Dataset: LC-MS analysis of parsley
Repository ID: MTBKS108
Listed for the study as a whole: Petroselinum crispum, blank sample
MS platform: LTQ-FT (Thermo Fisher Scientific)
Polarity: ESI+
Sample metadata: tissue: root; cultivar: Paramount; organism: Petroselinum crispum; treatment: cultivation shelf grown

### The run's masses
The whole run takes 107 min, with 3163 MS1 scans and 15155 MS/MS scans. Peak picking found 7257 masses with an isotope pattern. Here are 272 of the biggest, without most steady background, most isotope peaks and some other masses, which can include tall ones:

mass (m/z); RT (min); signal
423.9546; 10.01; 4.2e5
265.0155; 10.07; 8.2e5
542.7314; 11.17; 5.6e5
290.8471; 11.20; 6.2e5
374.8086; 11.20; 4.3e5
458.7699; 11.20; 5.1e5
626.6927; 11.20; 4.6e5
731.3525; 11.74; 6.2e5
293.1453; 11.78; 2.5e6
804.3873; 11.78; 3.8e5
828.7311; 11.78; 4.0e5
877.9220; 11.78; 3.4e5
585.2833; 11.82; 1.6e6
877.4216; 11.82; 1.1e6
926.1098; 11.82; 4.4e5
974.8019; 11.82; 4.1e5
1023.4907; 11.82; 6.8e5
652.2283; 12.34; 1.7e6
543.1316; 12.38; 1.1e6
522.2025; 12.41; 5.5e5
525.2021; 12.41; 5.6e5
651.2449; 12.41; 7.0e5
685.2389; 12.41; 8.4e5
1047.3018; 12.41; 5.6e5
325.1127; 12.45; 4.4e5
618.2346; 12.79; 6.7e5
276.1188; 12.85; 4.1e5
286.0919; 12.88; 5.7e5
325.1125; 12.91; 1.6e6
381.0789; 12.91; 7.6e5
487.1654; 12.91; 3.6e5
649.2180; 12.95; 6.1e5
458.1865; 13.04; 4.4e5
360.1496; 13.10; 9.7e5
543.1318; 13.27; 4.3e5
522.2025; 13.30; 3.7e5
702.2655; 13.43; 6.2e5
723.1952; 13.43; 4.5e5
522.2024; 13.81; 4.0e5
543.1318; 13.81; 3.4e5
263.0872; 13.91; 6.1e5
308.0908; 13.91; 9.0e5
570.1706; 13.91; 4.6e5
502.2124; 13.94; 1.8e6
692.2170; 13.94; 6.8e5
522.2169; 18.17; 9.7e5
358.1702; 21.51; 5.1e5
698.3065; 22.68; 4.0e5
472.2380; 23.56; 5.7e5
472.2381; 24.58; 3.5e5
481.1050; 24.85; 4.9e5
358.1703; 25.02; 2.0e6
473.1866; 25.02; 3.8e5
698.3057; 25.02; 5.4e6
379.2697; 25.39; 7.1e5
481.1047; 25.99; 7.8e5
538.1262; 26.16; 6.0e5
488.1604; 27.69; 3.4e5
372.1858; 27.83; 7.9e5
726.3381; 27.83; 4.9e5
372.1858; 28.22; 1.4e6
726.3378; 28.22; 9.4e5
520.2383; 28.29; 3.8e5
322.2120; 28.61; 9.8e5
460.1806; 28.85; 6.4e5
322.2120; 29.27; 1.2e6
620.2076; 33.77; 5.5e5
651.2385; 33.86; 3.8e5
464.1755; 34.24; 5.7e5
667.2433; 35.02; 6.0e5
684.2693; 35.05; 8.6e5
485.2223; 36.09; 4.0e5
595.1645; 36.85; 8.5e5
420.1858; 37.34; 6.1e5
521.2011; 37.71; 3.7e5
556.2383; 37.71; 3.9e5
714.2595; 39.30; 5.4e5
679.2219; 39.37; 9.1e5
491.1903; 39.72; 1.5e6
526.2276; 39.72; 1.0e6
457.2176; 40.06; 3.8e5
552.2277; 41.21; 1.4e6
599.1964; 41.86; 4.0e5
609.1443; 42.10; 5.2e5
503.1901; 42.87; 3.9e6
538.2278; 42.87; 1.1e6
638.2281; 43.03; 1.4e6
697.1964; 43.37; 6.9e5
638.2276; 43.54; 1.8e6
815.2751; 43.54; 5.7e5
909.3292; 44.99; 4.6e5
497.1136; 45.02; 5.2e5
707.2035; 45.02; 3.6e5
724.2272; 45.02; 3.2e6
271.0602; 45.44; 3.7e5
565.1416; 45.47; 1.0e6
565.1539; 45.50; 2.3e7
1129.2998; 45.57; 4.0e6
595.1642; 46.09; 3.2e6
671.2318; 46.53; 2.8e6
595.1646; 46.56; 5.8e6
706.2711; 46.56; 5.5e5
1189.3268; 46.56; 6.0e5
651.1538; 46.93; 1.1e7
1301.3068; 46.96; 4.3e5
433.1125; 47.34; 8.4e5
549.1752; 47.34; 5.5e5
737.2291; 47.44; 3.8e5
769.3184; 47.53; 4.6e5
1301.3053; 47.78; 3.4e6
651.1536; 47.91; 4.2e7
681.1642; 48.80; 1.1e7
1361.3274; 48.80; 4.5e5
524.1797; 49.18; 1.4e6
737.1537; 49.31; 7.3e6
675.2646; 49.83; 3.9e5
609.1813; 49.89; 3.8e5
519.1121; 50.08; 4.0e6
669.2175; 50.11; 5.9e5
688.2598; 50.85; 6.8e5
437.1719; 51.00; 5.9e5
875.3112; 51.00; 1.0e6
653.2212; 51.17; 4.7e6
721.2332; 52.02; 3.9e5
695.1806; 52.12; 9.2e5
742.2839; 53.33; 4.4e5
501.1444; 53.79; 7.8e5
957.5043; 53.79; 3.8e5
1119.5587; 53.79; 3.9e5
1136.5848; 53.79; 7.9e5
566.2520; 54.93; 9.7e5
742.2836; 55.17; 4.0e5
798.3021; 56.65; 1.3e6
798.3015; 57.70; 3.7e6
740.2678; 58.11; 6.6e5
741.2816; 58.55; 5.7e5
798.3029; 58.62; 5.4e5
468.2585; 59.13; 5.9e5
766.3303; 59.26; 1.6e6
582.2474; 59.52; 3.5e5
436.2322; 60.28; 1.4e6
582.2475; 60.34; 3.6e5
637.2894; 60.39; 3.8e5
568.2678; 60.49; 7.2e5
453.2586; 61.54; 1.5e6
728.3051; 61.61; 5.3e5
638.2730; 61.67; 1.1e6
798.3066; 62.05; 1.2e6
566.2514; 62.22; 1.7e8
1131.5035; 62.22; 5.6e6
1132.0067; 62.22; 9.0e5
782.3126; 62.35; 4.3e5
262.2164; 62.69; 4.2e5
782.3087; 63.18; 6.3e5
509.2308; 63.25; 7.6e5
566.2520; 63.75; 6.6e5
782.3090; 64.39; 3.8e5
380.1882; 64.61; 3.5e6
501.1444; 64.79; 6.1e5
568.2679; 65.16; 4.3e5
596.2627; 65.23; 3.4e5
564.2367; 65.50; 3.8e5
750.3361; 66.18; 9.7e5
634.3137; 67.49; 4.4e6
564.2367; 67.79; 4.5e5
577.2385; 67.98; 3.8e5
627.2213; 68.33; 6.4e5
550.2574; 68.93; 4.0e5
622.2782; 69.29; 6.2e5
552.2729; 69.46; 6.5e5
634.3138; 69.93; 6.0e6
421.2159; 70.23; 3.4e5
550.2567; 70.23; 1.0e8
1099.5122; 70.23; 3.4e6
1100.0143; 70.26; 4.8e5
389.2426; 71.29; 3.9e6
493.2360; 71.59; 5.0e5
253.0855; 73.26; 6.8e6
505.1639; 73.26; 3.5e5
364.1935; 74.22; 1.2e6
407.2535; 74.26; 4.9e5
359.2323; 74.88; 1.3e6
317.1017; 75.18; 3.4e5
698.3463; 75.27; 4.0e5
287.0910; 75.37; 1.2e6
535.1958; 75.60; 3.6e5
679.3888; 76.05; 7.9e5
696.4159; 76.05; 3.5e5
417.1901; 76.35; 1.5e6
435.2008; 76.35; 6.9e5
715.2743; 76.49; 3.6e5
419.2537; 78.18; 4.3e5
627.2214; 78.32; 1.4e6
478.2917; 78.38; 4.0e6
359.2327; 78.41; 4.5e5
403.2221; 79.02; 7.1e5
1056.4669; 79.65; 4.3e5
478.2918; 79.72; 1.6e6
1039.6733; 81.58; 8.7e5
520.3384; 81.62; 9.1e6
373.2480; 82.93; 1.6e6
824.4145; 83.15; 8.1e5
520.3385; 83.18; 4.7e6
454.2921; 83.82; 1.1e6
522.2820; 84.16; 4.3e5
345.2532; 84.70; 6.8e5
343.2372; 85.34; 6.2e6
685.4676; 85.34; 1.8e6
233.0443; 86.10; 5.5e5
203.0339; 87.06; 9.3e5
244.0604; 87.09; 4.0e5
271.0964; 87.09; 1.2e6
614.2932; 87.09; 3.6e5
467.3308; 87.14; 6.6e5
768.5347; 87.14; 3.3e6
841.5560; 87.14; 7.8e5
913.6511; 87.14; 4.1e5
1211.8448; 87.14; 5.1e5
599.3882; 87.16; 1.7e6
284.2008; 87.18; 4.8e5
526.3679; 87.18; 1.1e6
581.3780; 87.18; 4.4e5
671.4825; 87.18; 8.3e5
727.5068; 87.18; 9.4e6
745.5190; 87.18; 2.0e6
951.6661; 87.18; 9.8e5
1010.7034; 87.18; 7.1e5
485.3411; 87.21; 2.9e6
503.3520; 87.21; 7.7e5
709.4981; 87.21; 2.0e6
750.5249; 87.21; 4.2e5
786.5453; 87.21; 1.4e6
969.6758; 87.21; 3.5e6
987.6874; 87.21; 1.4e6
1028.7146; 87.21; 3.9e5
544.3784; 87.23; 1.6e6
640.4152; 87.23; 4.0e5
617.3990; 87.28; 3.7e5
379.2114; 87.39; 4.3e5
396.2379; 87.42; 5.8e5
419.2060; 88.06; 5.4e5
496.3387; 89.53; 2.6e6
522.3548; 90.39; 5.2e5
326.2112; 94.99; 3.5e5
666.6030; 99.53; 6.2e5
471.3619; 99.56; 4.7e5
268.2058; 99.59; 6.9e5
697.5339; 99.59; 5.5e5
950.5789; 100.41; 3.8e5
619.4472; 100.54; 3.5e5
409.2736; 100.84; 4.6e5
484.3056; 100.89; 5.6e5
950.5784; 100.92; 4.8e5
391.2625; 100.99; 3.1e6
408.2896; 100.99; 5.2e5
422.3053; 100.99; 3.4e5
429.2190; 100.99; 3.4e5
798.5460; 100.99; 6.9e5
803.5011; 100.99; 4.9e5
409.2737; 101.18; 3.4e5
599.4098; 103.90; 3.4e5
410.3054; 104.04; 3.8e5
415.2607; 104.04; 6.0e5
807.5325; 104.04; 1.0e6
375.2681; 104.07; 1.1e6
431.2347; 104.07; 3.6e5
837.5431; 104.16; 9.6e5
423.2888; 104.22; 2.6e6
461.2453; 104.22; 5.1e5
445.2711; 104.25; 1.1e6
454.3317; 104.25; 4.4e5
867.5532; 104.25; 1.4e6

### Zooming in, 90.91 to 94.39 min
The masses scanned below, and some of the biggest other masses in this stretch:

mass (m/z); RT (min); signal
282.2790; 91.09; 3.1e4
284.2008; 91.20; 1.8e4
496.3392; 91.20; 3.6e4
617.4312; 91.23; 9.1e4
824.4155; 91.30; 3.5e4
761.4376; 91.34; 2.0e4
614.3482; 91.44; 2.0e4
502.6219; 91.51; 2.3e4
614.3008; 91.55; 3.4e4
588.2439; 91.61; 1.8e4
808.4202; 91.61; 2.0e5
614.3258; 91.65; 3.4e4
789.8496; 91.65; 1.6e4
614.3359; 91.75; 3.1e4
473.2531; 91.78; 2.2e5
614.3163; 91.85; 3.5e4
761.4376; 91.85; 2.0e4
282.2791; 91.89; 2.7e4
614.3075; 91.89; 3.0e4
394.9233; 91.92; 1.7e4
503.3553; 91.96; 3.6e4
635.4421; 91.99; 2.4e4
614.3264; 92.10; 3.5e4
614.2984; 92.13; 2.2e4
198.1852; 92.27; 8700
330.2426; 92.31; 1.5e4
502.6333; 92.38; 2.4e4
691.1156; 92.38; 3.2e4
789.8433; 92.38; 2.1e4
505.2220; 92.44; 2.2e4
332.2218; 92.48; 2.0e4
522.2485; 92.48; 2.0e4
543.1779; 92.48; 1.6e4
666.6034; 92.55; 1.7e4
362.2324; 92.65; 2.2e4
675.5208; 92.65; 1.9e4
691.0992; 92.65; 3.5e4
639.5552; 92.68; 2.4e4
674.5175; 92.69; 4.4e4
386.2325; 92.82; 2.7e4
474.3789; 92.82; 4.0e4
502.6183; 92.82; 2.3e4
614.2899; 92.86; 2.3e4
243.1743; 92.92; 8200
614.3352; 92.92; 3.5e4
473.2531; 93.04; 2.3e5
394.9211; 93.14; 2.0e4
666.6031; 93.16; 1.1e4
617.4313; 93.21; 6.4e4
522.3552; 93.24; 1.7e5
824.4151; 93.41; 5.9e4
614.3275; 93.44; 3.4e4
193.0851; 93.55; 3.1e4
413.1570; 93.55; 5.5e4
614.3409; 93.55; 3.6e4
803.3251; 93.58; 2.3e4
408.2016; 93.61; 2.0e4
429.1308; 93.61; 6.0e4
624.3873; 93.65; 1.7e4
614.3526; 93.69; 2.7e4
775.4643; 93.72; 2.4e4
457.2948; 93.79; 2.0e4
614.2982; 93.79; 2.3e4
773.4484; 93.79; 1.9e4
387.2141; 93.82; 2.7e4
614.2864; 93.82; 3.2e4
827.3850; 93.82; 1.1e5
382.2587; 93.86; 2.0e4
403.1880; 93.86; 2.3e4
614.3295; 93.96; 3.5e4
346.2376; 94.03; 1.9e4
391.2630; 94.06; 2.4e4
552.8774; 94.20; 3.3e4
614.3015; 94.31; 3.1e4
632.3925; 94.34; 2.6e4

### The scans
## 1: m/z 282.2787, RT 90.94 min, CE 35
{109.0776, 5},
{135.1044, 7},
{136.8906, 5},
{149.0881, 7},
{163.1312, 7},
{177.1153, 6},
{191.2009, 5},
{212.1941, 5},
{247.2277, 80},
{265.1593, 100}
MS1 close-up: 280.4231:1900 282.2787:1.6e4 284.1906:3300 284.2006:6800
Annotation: Best ion formula, uncertain: C18H36NO+. Much of the strong signal is not assigned to this ion.

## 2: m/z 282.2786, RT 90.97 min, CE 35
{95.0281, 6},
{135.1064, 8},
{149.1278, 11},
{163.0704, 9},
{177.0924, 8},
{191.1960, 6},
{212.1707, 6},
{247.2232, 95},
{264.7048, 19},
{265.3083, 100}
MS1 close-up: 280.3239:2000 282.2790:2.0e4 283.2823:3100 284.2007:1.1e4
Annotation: Best ion formula, uncertain: C18H36NO+. A better scan would help confirm this. Much of the strong signal is not assigned to this ion.

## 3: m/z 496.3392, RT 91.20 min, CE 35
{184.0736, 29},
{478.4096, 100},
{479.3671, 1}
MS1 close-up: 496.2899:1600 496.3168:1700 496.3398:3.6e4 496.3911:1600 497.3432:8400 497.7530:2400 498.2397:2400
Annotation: Best ion formula, uncertain: C24H51NO7P+. Much of the strong signal is not assigned to this ion.

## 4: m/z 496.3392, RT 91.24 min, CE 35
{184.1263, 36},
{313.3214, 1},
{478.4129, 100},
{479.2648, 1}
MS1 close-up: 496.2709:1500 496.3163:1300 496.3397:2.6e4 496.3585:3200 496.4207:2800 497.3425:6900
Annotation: Best ion formula, uncertain: C24H51NO7P+. A better scan would help confirm this. Much of the strong signal is not assigned to this ion.

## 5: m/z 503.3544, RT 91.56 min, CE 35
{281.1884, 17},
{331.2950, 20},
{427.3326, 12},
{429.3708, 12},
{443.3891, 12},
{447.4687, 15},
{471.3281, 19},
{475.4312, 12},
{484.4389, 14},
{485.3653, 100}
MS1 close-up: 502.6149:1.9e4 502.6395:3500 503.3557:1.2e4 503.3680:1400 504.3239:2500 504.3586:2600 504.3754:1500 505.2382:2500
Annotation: Not annotated. The spectrum may be mixed.

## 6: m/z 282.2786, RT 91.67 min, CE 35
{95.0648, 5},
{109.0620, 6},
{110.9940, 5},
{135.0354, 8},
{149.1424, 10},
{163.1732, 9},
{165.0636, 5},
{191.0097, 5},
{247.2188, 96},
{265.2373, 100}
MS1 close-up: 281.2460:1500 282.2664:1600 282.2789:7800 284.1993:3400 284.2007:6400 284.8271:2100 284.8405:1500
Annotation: Ion formula C18H36NO+; adduct and structure open. A better scan would help confirm this. Much of the strong signal is not assigned to this ion.

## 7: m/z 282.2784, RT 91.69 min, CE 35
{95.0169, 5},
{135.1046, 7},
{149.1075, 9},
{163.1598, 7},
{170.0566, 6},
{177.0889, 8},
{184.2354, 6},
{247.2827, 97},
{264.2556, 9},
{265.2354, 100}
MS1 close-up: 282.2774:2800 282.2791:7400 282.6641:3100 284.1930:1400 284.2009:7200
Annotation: Best ion formula, uncertain: C18H36NO+. A better scan would help confirm this. Much of the strong signal is not assigned to this ion.

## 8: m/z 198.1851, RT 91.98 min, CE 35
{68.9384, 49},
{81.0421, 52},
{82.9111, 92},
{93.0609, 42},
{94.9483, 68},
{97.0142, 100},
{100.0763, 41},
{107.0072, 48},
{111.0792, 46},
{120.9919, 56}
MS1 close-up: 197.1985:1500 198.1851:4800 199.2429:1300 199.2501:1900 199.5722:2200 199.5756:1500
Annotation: Best ion formula, uncertain: C12H24NO+. Much of the strong signal is not assigned to this ion.

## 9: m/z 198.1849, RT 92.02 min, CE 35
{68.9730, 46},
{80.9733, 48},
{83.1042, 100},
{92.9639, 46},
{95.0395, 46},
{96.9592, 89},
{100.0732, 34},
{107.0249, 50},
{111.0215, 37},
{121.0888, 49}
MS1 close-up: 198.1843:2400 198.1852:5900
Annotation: No annotation.

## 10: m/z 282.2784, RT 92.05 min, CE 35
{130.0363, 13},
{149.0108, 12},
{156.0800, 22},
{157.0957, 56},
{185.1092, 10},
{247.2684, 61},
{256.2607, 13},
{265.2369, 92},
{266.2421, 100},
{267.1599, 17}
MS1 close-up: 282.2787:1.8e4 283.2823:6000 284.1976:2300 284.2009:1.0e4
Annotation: Best ion formula, uncertain: C18H36NO+. Much of the strong signal is not assigned to this ion.

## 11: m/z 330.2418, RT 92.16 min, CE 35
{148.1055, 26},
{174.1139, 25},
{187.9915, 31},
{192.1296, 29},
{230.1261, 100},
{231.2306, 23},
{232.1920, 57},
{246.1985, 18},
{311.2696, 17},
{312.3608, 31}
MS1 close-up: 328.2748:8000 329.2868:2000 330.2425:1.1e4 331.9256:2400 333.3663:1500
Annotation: Best ion formula, uncertain: C21H32NO2+. A better scan would help confirm this. Much of the strong signal is not assigned to this ion.

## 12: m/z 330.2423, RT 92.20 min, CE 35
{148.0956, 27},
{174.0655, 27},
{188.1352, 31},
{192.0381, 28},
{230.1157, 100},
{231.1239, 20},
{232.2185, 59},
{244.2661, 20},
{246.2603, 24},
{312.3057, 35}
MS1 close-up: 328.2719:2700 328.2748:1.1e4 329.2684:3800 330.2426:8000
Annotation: Best ion formula, uncertain: C21H32NO2+. A better scan would help confirm this. Much of the strong signal is not assigned to this ion.

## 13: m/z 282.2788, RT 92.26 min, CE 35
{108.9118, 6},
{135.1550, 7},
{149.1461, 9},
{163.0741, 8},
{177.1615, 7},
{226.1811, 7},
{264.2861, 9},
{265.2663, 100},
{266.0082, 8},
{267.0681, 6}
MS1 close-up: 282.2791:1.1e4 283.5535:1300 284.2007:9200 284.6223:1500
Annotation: Best ion formula, uncertain: C18H36NO+. Much of the strong signal is not assigned to this ion.

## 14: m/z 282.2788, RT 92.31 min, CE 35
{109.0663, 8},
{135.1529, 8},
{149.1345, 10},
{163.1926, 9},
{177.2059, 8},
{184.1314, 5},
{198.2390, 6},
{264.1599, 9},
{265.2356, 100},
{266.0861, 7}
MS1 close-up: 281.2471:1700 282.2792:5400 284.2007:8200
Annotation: Best ion formula, uncertain: C18H36NO+. Much of the strong signal is not assigned to this ion.

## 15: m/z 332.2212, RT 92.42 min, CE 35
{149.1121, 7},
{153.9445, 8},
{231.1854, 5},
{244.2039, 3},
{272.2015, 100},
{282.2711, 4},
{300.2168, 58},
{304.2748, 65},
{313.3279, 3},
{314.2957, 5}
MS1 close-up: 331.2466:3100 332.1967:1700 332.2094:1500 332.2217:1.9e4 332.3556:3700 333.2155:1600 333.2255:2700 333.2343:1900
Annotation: Best ion formula, uncertain: C20H30NO3+. Much of the strong signal is not assigned to this ion.

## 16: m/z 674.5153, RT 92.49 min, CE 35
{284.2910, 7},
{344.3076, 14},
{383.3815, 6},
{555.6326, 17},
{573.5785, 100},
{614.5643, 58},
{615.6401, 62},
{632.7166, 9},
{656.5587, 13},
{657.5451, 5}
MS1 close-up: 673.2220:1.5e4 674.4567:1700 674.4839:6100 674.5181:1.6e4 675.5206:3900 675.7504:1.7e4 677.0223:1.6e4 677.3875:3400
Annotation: Reads as inorganic or metal-containing ion. Estimated probability 0.65.

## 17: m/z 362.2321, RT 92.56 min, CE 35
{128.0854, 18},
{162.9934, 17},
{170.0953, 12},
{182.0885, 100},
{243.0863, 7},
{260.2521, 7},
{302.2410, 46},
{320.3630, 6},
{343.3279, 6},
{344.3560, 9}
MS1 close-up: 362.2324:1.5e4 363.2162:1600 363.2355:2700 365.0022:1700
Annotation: Best ion formula, uncertain: C21H32NO4+. A better scan would help confirm this. Much of the strong signal is not assigned to this ion.

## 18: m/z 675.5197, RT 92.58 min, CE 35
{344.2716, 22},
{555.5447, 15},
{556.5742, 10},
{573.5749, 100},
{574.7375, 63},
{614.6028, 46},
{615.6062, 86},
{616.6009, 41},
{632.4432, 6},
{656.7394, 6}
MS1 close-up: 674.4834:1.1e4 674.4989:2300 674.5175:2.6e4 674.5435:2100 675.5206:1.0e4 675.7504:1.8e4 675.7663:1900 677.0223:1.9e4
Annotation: Reads as inorganic or metal-containing ion. Estimated probability 0.65. The spectrum may be mixed.

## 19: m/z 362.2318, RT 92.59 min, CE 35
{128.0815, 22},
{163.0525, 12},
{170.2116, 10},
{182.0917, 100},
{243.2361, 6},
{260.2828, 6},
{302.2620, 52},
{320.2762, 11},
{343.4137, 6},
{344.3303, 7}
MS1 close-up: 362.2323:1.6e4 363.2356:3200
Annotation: Best ion formula, uncertain: C21H32NO4+. A better scan would help confirm this. Much of the strong signal is not assigned to this ion.

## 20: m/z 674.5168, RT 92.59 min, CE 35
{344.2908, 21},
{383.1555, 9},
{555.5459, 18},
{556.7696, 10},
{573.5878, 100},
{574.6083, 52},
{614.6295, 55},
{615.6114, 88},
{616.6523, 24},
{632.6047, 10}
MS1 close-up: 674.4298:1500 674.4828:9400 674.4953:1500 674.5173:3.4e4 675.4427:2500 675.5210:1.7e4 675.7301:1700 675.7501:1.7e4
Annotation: Reads as inorganic or metal-containing ion. Estimated probability 0.65.

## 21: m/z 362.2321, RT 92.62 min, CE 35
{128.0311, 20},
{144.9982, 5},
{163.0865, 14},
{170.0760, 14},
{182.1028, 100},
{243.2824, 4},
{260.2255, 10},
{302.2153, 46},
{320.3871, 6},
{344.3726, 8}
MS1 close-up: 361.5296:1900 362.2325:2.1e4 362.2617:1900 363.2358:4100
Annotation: Best ion formula, uncertain: C21H32NO4+. Much of the strong signal is not assigned to this ion.

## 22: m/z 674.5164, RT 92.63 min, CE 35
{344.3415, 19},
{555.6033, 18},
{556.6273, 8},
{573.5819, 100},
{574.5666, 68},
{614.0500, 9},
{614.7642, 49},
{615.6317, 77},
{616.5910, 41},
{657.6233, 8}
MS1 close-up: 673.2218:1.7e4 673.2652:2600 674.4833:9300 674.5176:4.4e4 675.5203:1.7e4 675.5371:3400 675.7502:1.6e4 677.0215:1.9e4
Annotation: Reads as inorganic or metal-containing ion. Estimated probability 0.65.

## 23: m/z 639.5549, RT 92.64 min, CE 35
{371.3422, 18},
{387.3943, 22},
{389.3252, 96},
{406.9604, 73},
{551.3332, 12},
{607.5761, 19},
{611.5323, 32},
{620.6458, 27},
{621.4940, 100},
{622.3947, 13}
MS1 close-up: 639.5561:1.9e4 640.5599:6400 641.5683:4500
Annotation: Best ion formula, uncertain: C39H75O6+. A better scan would help confirm this. Much of the strong signal is not assigned to this ion.

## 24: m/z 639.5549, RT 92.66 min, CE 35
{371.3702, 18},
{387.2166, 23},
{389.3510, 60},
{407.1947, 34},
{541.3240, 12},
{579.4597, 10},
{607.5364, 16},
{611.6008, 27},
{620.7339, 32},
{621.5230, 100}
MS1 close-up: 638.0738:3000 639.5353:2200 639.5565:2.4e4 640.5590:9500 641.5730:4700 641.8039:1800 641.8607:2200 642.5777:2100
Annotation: Best ion formula, uncertain: C39H75O6+. A better scan would help confirm this. Much of the strong signal is not assigned to this ion.

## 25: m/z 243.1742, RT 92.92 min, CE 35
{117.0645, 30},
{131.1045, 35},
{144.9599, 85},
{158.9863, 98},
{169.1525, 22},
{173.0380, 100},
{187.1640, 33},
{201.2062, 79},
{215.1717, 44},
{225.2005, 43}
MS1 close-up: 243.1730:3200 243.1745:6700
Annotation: Unknown.

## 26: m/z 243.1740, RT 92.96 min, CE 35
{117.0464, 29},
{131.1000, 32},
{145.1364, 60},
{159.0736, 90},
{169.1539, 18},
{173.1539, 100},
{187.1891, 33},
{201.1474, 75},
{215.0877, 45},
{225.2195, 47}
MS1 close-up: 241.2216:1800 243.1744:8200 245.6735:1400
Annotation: No annotation.

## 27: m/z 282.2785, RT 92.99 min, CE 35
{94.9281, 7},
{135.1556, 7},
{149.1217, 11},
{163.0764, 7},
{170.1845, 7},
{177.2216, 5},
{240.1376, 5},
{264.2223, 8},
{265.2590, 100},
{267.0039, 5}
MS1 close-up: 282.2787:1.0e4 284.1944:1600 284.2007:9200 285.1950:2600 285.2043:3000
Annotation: Best ion formula, uncertain: C18H36NO+. A better scan would help confirm this. Much of the strong signal is not assigned to this ion.

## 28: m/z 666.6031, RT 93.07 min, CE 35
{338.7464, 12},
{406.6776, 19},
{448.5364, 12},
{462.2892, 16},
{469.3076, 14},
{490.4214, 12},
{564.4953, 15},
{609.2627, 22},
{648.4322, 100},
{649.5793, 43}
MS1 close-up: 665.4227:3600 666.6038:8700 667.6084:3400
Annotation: Best ion formula, uncertain: C41H80NO5+. Much of the strong signal is not assigned to this ion.

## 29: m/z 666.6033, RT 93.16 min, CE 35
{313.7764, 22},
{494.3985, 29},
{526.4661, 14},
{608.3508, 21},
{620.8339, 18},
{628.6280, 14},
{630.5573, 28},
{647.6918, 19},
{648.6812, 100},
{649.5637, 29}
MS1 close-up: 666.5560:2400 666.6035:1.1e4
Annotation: Best ion formula, uncertain: C41H80NO5+. A better scan would help confirm this. Much of the strong signal is not assigned to this ion.

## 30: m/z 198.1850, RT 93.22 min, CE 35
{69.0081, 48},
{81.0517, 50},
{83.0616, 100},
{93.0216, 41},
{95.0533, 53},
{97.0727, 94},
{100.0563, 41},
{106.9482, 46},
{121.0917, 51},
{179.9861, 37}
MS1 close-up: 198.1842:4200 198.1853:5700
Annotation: Best ion formula, uncertain: C12H24NO+. Much of the strong signal is not assigned to this ion.

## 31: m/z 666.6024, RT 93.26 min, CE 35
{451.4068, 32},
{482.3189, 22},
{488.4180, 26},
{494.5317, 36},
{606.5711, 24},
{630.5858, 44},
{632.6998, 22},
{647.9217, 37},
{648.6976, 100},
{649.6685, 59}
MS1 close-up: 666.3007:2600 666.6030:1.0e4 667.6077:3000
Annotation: Best ion formula, uncertain: C41H80NO5+. A better scan would help confirm this. Much of the strong signal is not assigned to this ion.

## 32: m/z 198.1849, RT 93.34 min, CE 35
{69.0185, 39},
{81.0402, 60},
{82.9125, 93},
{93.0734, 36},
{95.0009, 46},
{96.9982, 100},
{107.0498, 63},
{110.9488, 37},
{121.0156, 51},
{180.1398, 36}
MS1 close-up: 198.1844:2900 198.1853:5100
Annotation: Not annotated.

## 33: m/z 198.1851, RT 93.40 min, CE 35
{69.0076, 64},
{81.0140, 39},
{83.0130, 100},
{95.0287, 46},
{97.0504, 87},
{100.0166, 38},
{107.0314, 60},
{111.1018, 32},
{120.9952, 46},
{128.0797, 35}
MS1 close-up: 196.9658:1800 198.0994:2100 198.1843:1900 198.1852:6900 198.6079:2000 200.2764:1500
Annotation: Unassigned.

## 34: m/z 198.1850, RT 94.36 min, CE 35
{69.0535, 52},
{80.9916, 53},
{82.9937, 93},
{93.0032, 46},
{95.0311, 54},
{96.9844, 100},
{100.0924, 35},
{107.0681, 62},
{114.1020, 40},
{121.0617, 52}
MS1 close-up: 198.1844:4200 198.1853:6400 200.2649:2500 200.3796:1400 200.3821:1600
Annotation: Best ion formula, uncertain: C12H24NO+. Much of the strong signal is not assigned to this ion.

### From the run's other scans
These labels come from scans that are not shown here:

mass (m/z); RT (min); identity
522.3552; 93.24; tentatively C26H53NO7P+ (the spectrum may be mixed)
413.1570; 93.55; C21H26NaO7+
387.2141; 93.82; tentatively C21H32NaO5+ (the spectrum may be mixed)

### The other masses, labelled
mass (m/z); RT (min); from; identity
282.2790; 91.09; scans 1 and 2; tentatively C18H36NO+ (the spectrum may be mixed)
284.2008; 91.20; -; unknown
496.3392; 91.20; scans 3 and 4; tentatively C24H51NO7P+ (the spectrum may be mixed)
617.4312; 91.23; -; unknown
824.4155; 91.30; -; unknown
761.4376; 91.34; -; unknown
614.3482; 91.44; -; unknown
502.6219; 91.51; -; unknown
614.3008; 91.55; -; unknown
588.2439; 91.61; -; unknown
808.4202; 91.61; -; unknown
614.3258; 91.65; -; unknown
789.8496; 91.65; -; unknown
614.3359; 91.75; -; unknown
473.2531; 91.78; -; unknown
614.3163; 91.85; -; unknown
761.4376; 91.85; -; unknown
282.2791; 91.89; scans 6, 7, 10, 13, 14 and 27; probably C18H36NO+ (the spectrum may be mixed)
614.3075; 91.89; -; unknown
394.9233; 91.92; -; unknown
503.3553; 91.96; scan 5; unknown
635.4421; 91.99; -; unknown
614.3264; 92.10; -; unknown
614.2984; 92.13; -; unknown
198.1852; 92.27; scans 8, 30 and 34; tentatively C12H24NO+ (the spectrum may be mixed)
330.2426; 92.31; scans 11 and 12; tentatively C21H32NO2+ (the spectrum may be mixed)
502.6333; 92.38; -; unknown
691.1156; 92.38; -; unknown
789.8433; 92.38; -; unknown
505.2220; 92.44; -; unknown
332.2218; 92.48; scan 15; tentatively C20H30NO3+ (the spectrum may be mixed)
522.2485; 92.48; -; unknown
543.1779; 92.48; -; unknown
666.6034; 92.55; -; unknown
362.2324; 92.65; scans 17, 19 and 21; tentatively C21H32NO4+ (the spectrum may be mixed)
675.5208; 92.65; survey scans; probably an isotope peak of 674.5175
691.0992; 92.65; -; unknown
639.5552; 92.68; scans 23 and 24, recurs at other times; tentatively C39H75O6+ (the spectrum may be mixed) (perhaps background, or a peak's tail)
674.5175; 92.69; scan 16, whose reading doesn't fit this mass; unknown
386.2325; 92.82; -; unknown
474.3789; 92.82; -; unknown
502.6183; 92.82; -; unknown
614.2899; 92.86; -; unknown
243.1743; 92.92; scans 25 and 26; unknown
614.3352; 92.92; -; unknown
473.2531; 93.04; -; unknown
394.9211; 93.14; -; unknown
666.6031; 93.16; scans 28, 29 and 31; tentatively C41H80NO5+ (the spectrum may be mixed)
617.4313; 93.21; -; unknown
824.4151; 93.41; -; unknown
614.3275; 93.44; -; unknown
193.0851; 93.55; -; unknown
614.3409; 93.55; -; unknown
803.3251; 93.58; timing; probably [2M+Na]+ of the molecule that gives 413.1570 (C21H26O7)
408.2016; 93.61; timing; probably [M+NH4]+ of the molecule that gives 413.1570 (C21H26O7)
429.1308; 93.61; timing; probably [M+K]+ of the molecule that gives 413.1570 (C21H26O7)
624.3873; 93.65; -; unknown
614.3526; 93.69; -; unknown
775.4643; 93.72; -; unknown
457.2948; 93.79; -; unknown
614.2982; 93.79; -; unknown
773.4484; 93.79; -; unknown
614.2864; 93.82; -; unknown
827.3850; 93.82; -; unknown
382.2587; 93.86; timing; probably [M+NH4]+ of the molecule that gives 387.2141 (tentatively C21H32O5)
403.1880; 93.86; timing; probably [M+K]+ of the molecule that gives 387.2141 (tentatively C21H32O5)
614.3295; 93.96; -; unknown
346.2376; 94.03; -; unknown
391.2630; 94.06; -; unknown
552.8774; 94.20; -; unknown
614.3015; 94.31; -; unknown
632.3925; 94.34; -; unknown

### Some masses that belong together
- At 93.55 min, 4 masses probably come from one molecule, C21H26O7: 413.1570 [M+Na]+, 408.2016 [M+NH4]+, 429.1308 [M+K]+ and 803.3251 [2M+Na]+.
- At 93.82 min, 3 masses probably come from one molecule, C21H32O5: 387.2141 [M+Na]+, 382.2587 [M+NH4]+ and 403.1880 [M+K]+.